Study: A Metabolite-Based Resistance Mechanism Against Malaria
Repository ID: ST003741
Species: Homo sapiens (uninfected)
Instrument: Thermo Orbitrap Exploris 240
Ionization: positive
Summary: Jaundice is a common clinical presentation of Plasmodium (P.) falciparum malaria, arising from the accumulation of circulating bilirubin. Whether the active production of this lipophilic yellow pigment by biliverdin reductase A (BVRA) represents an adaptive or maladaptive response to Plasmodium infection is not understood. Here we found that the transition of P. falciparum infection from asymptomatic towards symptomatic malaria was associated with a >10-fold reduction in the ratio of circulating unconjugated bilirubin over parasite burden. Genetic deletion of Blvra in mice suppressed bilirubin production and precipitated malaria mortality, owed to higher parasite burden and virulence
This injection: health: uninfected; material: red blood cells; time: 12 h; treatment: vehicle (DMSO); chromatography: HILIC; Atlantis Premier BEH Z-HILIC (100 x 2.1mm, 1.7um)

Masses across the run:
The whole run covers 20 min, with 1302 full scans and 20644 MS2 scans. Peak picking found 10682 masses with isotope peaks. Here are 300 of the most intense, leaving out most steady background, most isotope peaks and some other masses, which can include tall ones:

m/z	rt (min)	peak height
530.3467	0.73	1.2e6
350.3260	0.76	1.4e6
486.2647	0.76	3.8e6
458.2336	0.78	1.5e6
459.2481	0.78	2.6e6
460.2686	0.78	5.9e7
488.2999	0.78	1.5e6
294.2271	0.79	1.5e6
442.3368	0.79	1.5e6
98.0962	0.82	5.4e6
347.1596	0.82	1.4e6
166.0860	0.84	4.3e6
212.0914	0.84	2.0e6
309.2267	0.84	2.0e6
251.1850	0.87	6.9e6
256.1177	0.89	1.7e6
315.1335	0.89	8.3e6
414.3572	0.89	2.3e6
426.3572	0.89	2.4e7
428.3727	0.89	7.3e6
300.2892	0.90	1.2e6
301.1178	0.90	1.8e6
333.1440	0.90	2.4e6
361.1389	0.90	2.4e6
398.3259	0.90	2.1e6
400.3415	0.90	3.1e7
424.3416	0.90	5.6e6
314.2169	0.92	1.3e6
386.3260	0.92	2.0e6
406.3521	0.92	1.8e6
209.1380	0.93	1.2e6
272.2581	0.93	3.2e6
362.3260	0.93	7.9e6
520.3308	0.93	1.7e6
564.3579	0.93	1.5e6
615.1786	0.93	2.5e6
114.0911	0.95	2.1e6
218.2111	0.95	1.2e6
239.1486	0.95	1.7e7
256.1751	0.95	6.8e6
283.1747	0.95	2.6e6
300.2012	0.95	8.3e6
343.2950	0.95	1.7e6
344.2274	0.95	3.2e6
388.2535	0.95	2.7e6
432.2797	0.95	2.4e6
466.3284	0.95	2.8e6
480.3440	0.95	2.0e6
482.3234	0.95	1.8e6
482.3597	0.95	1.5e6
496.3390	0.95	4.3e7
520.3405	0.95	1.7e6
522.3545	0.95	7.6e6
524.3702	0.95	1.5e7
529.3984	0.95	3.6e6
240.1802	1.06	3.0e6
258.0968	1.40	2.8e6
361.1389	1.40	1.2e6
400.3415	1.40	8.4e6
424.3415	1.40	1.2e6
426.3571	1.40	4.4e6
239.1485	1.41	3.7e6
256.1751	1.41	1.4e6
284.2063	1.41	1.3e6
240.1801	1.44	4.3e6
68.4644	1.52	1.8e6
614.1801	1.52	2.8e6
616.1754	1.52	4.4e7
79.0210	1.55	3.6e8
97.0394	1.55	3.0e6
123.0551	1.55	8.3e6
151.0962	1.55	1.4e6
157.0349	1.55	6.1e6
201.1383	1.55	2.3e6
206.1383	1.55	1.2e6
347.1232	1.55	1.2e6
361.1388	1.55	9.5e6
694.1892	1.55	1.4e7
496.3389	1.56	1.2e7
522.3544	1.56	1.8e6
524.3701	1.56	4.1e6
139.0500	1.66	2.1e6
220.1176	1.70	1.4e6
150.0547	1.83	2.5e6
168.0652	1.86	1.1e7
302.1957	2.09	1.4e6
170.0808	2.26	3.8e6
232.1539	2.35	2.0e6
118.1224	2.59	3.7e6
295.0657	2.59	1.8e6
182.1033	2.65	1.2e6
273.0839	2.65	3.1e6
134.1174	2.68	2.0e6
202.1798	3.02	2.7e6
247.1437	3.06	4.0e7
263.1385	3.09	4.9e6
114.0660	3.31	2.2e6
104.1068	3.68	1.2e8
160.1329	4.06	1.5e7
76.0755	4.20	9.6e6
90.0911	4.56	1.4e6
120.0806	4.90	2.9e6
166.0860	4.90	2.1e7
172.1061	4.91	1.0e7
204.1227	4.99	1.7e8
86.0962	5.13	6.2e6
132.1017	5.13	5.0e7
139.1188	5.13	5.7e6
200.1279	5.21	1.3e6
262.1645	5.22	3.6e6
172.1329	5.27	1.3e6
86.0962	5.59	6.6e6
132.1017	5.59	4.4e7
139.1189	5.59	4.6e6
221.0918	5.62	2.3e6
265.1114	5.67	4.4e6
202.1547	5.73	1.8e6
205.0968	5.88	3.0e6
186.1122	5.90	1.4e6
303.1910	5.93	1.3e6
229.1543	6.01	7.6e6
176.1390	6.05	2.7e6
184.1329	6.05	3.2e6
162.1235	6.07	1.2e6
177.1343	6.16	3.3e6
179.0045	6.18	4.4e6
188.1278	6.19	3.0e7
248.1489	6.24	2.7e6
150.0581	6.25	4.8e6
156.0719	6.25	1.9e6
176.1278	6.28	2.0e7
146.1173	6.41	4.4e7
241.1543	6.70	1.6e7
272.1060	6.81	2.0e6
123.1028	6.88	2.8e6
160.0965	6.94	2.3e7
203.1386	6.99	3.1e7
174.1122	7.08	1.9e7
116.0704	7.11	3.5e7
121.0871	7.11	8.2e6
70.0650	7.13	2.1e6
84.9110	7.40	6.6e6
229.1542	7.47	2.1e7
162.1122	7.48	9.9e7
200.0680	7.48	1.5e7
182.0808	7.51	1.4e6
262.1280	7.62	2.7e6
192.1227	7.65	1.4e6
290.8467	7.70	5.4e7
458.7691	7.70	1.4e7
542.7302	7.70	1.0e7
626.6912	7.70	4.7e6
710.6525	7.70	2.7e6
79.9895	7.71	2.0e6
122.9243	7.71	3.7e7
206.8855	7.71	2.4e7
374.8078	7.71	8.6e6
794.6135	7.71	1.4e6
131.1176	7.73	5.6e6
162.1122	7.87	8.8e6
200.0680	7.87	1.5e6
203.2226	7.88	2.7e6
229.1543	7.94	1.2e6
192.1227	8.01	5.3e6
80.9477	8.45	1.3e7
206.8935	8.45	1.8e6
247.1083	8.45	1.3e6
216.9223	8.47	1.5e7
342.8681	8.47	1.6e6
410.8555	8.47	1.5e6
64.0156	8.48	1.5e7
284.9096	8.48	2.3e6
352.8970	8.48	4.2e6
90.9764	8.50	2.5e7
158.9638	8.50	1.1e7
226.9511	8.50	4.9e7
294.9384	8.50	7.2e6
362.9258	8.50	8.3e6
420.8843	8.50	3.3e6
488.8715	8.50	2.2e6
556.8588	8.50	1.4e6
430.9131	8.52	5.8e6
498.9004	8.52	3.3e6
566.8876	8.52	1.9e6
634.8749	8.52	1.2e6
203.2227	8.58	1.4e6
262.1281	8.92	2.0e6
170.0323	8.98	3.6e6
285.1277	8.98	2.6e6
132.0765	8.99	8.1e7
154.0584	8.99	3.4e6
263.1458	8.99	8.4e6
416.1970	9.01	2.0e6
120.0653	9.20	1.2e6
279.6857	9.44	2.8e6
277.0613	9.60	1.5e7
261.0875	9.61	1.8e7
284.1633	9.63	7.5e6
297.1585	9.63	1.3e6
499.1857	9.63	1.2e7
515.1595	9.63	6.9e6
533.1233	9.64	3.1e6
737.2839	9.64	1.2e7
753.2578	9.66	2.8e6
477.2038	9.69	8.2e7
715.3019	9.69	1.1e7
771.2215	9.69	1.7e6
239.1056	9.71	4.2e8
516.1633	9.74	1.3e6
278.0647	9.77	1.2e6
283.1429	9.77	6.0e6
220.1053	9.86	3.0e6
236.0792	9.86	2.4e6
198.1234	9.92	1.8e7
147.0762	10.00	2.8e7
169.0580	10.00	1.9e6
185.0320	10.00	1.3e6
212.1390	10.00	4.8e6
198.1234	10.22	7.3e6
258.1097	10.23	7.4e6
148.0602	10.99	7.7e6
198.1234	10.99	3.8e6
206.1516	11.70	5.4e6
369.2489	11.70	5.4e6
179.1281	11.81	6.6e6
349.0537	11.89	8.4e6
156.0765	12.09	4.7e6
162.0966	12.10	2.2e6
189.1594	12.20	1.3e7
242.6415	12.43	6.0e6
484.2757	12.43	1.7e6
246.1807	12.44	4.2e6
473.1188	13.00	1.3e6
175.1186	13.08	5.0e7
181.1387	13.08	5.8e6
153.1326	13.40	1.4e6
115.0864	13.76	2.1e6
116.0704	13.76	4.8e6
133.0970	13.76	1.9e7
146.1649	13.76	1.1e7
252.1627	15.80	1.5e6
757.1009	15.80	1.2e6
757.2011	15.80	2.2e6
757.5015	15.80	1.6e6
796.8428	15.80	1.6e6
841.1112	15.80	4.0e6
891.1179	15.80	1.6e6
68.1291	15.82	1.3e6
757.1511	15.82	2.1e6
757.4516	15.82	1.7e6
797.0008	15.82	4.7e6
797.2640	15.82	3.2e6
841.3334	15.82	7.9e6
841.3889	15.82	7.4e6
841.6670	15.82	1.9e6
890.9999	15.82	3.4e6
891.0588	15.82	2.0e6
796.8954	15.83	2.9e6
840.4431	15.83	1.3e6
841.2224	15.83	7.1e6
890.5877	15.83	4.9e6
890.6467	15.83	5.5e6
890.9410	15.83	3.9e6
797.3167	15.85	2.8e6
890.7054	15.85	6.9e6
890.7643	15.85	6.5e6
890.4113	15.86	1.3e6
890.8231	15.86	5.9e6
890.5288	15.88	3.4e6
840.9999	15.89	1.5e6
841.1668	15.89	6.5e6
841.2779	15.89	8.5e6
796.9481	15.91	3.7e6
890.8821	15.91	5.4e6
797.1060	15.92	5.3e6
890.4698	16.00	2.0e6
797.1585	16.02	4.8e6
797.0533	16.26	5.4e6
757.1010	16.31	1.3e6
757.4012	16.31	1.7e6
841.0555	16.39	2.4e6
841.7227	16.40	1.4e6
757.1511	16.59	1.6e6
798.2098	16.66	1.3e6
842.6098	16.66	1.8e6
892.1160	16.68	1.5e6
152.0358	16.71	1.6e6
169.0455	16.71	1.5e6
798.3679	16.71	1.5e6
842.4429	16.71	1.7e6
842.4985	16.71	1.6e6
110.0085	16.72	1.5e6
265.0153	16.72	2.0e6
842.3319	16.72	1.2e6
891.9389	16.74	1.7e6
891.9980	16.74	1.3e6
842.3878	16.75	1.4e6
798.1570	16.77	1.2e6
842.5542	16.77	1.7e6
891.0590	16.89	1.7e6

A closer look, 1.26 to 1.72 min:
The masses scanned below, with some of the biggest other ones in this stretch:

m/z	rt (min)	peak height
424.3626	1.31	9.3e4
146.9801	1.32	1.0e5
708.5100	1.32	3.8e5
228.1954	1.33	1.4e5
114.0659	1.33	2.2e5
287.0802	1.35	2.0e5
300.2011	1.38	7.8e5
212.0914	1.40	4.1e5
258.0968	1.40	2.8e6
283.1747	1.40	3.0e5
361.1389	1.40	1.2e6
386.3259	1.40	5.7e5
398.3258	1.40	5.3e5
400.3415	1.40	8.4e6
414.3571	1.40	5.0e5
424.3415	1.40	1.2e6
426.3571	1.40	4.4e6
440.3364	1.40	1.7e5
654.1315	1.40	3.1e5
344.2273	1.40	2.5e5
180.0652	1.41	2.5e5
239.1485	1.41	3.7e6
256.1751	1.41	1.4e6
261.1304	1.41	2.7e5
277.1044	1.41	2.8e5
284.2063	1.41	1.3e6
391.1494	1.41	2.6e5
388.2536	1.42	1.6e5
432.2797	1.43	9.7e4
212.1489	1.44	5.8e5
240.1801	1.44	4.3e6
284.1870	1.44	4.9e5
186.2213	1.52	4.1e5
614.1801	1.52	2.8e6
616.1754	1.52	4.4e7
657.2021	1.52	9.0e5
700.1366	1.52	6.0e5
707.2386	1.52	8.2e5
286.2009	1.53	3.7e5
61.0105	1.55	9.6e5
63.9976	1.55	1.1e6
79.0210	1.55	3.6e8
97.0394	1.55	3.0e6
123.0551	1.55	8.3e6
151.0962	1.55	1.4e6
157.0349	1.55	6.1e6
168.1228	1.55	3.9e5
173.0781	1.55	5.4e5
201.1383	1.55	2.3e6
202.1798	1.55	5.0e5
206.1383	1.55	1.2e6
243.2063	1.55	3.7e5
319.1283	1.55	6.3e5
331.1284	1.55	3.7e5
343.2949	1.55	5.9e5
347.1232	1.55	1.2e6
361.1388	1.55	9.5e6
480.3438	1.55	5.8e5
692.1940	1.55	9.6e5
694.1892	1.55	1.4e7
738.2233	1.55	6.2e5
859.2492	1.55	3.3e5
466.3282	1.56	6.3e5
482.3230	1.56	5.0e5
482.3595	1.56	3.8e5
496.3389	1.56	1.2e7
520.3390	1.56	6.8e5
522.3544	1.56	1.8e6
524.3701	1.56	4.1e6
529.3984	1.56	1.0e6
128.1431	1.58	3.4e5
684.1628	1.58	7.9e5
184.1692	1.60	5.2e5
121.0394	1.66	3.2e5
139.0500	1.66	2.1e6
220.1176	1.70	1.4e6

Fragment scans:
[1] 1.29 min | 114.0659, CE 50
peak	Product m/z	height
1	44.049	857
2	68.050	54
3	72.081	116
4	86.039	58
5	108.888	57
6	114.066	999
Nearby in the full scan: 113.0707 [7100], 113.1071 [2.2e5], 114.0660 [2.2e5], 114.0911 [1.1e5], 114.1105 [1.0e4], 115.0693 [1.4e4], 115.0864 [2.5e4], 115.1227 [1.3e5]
C4H8N3O+; most likely C4H7N3O as [M+H]+. No structure assigned.
Ranked candidates for C4H7N3O [M+H]+:
  37% Creatinine, CN1CC(=O)NC1=N
  63% other

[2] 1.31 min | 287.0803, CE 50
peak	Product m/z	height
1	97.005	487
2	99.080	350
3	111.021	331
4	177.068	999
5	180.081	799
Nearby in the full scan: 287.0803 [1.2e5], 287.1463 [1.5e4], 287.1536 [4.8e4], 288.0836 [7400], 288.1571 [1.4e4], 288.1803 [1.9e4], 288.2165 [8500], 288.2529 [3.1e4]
Fragment formulas: 177.068 C7H14O3P+, 99.080 C6H11O+, 97.005 CH6O3P+. Best ion formula, uncertain: C9H21O6P2+.
Ranked candidates for C9H20O6P2 [M+H]+:
  37% CCC1(COP(C)(=O)OC)COP(C)(=O)OC1
  63% other

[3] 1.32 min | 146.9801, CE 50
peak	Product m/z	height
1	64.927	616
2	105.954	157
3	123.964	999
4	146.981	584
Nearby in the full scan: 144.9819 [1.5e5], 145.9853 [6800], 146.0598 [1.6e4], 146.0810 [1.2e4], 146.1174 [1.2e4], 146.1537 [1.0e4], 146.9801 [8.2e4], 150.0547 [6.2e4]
Reads as inorganic or metal-containing ion.

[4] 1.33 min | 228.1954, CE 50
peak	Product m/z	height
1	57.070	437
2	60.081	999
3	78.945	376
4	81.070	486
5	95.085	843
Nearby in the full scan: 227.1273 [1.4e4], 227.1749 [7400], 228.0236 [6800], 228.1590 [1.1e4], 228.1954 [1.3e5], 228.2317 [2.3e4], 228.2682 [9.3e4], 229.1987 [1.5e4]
Assigned ions: 95.085 C7H11+, 81.070 C6H9+, 60.081 C3H10N+, 57.070 C4H9+. Composition C13H26NO2+; not identified further. The spectrum may be mixed.

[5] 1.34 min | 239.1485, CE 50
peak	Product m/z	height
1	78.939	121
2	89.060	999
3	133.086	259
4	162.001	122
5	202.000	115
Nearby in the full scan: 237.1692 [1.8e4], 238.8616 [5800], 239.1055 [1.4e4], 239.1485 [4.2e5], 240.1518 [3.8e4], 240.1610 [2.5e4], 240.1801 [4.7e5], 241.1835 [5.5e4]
Assigned product ions: 133.086 C6H13O3+, 89.060 C4H9O2+. [M+H]+ of C10H22O6; best candidate, uncertain: pentaethylene glycol, OCCOCCOCCOCCOCCO.
Ranked candidates for C10H22O6 [M+H]+:
  53% pentaethylene glycol, OCCOCCOCCOCCOCCO
  47% other

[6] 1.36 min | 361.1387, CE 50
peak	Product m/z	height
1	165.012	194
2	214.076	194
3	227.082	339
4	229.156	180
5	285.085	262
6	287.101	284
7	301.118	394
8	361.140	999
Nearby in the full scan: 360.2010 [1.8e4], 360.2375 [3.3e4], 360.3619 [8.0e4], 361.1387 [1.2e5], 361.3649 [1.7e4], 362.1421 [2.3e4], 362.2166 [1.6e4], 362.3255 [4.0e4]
Precursor loses C2H4O2 to 301.118. Composition C18H21N2O6+; not identified further. This scan alone may not settle the call.

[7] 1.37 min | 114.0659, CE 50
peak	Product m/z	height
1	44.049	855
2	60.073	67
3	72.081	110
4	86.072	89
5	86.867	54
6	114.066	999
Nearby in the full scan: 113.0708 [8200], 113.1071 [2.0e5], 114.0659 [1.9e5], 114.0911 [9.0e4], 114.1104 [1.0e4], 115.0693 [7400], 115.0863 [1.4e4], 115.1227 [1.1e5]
Precursor loses CO to 86.072. Peaks explained: 86.072 C3H8N3+, 44.049 C2H6N+. C4H8N3O+; most likely C4H7N3O as [M+H]+. No structure assigned.

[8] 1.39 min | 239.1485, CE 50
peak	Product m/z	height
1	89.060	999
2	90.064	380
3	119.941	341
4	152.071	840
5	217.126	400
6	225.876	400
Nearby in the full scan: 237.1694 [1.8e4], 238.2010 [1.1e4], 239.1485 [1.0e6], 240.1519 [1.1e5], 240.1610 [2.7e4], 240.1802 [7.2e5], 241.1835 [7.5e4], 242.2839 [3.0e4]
Best ion formula, uncertain: C10H23O6+. Some main peaks are unassigned, so the spectrum may be mixed.

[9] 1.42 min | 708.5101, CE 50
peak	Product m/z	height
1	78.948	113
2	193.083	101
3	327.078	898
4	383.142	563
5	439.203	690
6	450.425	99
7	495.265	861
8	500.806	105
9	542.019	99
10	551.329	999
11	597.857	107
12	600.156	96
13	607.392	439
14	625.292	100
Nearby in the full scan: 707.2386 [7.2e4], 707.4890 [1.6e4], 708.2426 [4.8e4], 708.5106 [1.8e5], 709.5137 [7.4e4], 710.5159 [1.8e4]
Ranked ion formulas (unconfirmed): C44H71NO4P+ 0.39.

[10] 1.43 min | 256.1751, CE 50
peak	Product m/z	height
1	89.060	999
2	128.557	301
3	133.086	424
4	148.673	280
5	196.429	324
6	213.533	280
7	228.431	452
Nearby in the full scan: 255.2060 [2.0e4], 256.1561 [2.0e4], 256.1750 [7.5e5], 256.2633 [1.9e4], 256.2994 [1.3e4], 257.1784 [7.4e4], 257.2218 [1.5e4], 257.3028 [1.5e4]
Fragments: 133.086 C6H13O3+, 89.060 C4H9O2+. Best ion formula, uncertain: C10H26NO6+.

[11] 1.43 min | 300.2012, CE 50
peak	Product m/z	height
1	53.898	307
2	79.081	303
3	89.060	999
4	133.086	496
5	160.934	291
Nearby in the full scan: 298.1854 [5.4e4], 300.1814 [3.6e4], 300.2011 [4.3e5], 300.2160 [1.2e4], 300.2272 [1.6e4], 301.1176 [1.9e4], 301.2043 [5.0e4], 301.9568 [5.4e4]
Fragment formulas: 133.086 C6H13O3+, 89.060 C4H9O2+. [M+NH4]+ of C12H26O7; a weak lead is Hexaethylene glycol, OCCOCCOCCOCCOCCOCCO or something close to it.
Ranked candidates for C12H26O7 [M+NH4]+:
  49% Hexaethylene glycol, OCCOCCOCCOCCOCCOCCO
  51% other

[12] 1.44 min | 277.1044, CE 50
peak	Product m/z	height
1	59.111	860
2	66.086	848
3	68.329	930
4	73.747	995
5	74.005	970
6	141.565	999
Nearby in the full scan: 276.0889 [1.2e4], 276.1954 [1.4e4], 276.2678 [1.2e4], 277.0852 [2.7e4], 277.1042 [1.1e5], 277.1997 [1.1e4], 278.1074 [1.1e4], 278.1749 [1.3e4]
Composition C10H22KO6+; not identified further. Another ion of the same compound would help confirm this. Some main peaks are unassigned, so the spectrum may be mixed.

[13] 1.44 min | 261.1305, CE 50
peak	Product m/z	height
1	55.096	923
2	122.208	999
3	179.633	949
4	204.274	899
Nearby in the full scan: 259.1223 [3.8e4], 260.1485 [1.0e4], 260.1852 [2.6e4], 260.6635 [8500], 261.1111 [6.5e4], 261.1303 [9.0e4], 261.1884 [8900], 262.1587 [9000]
Elutes with scan 5, and together they fit one molecule, C10H22O6, as [M+H]+ there and [M+Na]+ here. The ion is then C10H22NaO6+.

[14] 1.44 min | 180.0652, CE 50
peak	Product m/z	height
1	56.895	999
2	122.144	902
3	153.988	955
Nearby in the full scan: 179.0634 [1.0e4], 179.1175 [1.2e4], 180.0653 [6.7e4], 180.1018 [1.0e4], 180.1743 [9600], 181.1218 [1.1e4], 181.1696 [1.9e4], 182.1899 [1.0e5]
Best ion formula, uncertain: C9H10NO3+. Some main peaks are unassigned, so the spectrum may be mixed.

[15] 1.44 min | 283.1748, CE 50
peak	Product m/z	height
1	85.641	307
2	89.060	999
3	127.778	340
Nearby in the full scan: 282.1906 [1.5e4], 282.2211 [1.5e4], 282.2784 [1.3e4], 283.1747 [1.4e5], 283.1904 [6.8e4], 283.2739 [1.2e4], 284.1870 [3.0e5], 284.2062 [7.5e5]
C12H27O7+; most likely C12H26O7 as [M+H]+. No structure assigned. This scan alone may not settle the call.
Ranked candidates for C12H26O7 [M+H]+:
  43% Hexaethylene glycol, OCCOCCOCCOCCOCCOCCO
  57% other

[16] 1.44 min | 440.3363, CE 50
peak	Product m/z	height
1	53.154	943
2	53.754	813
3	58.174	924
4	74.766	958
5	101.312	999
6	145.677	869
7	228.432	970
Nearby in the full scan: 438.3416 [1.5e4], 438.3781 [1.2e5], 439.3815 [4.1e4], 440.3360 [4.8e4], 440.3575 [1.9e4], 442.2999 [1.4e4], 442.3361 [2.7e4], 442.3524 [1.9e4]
Composition C25H46NO5+; not identified further. This scan alone may not settle the call. Some main peaks are unassigned, so the spectrum may be mixed.

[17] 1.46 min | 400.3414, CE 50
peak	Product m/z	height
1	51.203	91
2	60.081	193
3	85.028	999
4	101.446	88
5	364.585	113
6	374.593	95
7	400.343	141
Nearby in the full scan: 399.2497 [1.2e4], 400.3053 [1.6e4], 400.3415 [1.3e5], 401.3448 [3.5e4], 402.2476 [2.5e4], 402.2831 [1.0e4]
Peaks explained: 85.028 C4H5O2+, 60.081 C3H10N+. Composition C23H46NO4+; not identified further.

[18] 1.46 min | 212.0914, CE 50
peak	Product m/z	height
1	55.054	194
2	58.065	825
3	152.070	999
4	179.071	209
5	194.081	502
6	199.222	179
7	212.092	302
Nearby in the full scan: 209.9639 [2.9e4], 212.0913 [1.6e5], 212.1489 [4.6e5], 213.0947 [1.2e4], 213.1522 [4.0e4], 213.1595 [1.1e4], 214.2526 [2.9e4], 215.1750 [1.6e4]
Precursor loses H2O to 194.081, C2H4O2 to 152.070. Assigned product ions: 194.081 C10H12NO3+, 152.070 C8H10NO2+, 58.065 C3H8N+, 55.054 C4H7+. C10H14NO4+; most likely C10H13NO4 as [M+H]+. No structure assigned. The spectrum may be mixed.

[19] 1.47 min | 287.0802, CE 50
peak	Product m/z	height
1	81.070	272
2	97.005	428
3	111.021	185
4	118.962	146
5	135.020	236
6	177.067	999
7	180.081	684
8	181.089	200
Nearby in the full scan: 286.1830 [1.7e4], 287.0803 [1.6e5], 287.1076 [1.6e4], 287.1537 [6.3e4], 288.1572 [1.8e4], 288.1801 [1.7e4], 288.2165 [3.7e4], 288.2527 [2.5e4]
Peaks explained: 177.067 C7H14O3P+, 135.020 C4H8O3P+, 111.021 C2H8O3P+, 97.005 CH6O3P+, 81.070 C6H9+. Best ion formula, uncertain: C9H21O6P2+.
Ranked candidates for C9H20O6P2 [M+H]+:
  37% CCC1(COP(C)(=O)OC)COP(C)(=O)OC1
  63% other

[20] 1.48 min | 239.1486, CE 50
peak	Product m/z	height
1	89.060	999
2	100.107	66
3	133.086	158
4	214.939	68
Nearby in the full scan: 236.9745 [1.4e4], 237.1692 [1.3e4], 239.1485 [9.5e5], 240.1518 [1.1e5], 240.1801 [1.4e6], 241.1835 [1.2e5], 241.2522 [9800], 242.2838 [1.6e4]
Likely pentaethylene glycol, OCCOCCOCCOCCOCCO or a close isomer (C10H22O6, [M+H]+). Likely class: Organooxygen compounds.
Ranked candidates for C10H22O6 [M+H]+:
  29% pentaethylene glycol, OCCOCCOCCOCCOCCO
  71% other

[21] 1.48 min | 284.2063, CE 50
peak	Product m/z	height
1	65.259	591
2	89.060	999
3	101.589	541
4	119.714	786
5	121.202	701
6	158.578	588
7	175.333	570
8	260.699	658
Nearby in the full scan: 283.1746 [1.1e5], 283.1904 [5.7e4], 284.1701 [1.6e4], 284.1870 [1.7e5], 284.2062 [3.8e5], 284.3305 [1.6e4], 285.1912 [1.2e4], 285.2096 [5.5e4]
Composition C12H30NO6+; not identified further. This scan alone may not settle the call. Some main peaks are unassigned, so the spectrum may be mixed.

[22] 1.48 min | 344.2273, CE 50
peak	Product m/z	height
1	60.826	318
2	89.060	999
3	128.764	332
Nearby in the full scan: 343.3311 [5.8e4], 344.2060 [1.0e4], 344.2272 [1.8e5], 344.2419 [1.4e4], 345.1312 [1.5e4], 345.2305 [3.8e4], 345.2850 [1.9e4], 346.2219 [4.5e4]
Best structure, with high confidence: heptaethylene glycol, OCCOCCOCCOCCOCCOCCOCCO (C14H30O8, [M+NH4]+). Likely class: Organooxygen compounds. This scan alone may not settle the call.
Ranked candidates for C14H30O8 [M+NH4]+:
  90% heptaethylene glycol, OCCOCCOCCOCCOCCOCCOCCO
  10% other

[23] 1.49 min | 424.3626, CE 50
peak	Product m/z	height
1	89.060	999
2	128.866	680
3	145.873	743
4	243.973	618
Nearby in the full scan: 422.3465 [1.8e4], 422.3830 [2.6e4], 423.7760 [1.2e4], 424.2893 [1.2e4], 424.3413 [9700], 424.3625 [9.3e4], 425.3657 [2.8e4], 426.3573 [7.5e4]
Best ion formula, uncertain: C22H50NO6+. This scan alone may not settle the call. Some main peaks are unassigned, so the spectrum may be mixed.

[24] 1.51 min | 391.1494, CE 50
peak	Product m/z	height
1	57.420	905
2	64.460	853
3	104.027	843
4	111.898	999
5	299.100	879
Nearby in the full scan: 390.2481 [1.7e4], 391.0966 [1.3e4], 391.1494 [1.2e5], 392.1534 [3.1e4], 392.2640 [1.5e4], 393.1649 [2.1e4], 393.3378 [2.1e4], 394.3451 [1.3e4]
Best ion formula, uncertain: C19H23N2O7+. This scan alone may not settle the call. Some main peaks are unassigned, so the spectrum may be mixed.

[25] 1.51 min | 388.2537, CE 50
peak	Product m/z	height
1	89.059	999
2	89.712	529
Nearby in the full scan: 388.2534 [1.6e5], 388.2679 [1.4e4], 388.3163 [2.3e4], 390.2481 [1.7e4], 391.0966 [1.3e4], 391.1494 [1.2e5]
[M+NH4]+ of C16H34O9, probably Octaethylene glycol, OCCOCCOCCOCCOCCOCCOCCOCCO. This scan alone may not settle the call.
Ranked candidates for C16H34O9 [M+NH4]+:
  85% Octaethylene glycol, OCCOCCOCCOCCOCCOCCOCCOCCO
  15% other

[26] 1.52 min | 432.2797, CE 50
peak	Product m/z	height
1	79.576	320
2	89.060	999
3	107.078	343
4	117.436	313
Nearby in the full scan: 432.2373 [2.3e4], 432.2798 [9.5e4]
Composition C18H42NO10+; not identified further. This scan alone may not settle the call.

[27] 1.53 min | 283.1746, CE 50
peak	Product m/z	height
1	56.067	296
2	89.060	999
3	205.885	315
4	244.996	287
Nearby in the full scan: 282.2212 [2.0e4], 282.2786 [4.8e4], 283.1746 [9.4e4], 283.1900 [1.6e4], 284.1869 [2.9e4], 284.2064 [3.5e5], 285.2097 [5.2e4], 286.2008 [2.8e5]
C12H27O7+; most likely C12H26O7 as [M+H]+. No structure assigned.
Ranked candidates for C12H26O7 [M+H]+:
  43% Hexaethylene glycol, OCCOCCOCCOCCOCCOCCO
  57% other

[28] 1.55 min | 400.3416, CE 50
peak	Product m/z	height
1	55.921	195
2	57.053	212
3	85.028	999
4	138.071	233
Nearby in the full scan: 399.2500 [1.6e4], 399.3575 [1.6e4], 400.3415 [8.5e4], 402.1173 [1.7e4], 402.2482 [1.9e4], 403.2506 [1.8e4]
Composition C23H46NO4+; not identified further. Likely class: Fatty Acyls.

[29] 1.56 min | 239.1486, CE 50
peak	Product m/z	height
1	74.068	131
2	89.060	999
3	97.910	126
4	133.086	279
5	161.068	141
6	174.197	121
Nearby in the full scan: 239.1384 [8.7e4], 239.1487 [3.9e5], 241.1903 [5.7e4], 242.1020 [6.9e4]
Assigned ions: 133.086 C6H13O3+, 89.060 C4H9O2+. C10H23O6+; most likely C10H22O6 as [M+H]+. No structure assigned.
Ranked candidates for C10H22O6 [M+H]+:
  28% pentaethylene glycol, OCCOCCOCCOCCOCCO
  72% other

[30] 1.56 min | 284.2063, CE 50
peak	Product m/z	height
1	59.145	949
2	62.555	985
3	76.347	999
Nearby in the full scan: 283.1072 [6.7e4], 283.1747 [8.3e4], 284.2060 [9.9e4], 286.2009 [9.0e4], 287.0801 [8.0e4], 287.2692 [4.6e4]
Best ion formula, uncertain: C12H30NO6+. This scan alone may not settle the call. Some main peaks are unassigned, so the spectrum may be mixed.

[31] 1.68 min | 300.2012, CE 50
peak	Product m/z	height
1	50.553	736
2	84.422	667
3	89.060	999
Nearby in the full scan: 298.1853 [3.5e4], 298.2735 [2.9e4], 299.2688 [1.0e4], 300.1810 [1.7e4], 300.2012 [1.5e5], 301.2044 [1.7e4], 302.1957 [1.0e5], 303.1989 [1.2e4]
Composition C12H30NO7+; not identified further. This scan alone may not settle the call. Some main peaks are unassigned, so the spectrum may be mixed.

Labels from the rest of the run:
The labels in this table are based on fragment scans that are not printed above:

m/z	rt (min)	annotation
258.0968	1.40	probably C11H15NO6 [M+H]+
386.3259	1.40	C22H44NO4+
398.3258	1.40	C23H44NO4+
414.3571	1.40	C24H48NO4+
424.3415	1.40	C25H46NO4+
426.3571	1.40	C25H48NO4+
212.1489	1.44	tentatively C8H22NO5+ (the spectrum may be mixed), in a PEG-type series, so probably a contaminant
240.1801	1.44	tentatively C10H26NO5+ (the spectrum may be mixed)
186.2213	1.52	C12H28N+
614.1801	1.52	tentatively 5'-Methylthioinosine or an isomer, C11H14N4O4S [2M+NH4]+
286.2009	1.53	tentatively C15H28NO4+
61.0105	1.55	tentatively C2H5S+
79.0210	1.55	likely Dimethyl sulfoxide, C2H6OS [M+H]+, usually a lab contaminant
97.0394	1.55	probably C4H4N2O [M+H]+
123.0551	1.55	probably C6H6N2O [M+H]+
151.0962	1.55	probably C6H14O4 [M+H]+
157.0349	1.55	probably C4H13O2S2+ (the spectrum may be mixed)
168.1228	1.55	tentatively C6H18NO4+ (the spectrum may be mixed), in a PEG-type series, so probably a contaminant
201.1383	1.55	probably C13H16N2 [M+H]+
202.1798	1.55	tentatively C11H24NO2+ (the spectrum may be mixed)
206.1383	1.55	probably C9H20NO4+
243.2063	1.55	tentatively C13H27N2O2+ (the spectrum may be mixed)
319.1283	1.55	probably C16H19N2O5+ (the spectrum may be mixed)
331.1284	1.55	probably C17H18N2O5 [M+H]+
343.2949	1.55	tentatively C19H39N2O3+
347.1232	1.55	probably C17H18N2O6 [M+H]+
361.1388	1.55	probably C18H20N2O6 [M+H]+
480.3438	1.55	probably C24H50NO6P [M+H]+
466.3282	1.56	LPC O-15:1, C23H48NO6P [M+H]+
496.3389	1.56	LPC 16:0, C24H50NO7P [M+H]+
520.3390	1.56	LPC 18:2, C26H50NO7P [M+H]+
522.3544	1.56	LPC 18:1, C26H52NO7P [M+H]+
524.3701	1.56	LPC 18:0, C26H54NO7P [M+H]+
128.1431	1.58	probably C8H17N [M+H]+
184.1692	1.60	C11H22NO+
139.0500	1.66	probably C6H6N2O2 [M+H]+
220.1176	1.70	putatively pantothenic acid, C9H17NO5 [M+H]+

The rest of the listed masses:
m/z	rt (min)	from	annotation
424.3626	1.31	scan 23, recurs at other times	tentatively C22H50NO6+ (the spectrum may be mixed) (perhaps background, or a peak's tail)
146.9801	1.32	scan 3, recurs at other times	probably an inorganic or metal-containing ion (perhaps background, or a peak's tail)
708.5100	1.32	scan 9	unknown
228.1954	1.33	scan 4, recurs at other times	C13H26NO2+ (the spectrum may be mixed) (perhaps background, or a peak's tail)
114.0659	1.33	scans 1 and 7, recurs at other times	probably C4H7N3O [M+H]+ (perhaps background, or a peak's tail)
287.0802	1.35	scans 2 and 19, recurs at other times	tentatively C9H21O6P2+ (perhaps background, or a peak's tail)
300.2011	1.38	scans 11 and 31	tentatively Hexaethylene glycol or an isomer, C12H26O7 [M+NH4]+, usually a lab contaminant
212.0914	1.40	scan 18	probably C10H13NO4 [M+H]+ (the spectrum may be mixed)
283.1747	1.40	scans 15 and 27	probably C12H26O7 [M+H]+
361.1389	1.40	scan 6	probably C18H21N2O6+
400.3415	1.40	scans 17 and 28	C23H46NO4+
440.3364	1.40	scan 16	probably C25H46NO5+ (the spectrum may be mixed)
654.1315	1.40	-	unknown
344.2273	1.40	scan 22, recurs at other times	likely heptaethylene glycol, C14H30O8 [M+NH4]+, usually a lab contaminant (perhaps background, or a peak's tail)
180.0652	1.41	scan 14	tentatively C9H10NO3+ (the spectrum may be mixed)
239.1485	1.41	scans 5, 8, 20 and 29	likely pentaethylene glycol or an isomer, C10H22O6 [M+H]+, usually a lab contaminant
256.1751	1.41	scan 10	tentatively C10H26NO6+, in a PEG-type series, so probably a contaminant
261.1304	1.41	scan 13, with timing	probably [M+Na]+ of the molecule that gives 239.1485 (likely pentaethylene glycol or an isomer), usually a lab contaminant
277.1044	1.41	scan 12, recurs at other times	probably C10H22KO6+ (the spectrum may be mixed) (perhaps background, or a peak's tail)
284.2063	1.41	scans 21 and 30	probably C12H30NO6+ (the spectrum may be mixed)
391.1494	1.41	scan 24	tentatively C19H23N2O7+ (the spectrum may be mixed)
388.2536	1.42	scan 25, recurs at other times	likely Octaethylene glycol, C16H34O9 [M+NH4]+, usually a lab contaminant (perhaps background, or a peak's tail)
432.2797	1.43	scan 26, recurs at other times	probably C18H42NO10+ (perhaps background, or a peak's tail)
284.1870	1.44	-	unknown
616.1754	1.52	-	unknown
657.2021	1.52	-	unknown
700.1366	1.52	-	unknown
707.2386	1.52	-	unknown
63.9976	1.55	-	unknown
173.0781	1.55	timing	probably [M+Na]+ of the molecule that gives 151.0962 (C6H14O4)
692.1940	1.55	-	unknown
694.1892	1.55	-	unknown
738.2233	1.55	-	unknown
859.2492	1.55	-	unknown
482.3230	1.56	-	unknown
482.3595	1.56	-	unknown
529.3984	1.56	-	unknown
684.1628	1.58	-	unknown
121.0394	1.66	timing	probably [M+H-H2O]+ of the molecule that gives 139.0500 (C6H6N2O2)

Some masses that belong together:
- At 1.41 min, 2 masses probably come from one molecule, likely pentaethylene glycol or an isomer (C10H22O6), usually a lab contaminant: 239.1485 [M+H]+ and 261.1304 [M+Na]+.
- At 1.55 min, 2 masses probably come from one molecule, C6H14O4: 151.0962 [M+H]+ and 173.0781 [M+Na]+.
- At 1.66 min, 2 masses probably come from one molecule, C6H6N2O2: 139.0500 [M+H]+ and 121.0394 [M+H-H2O]+.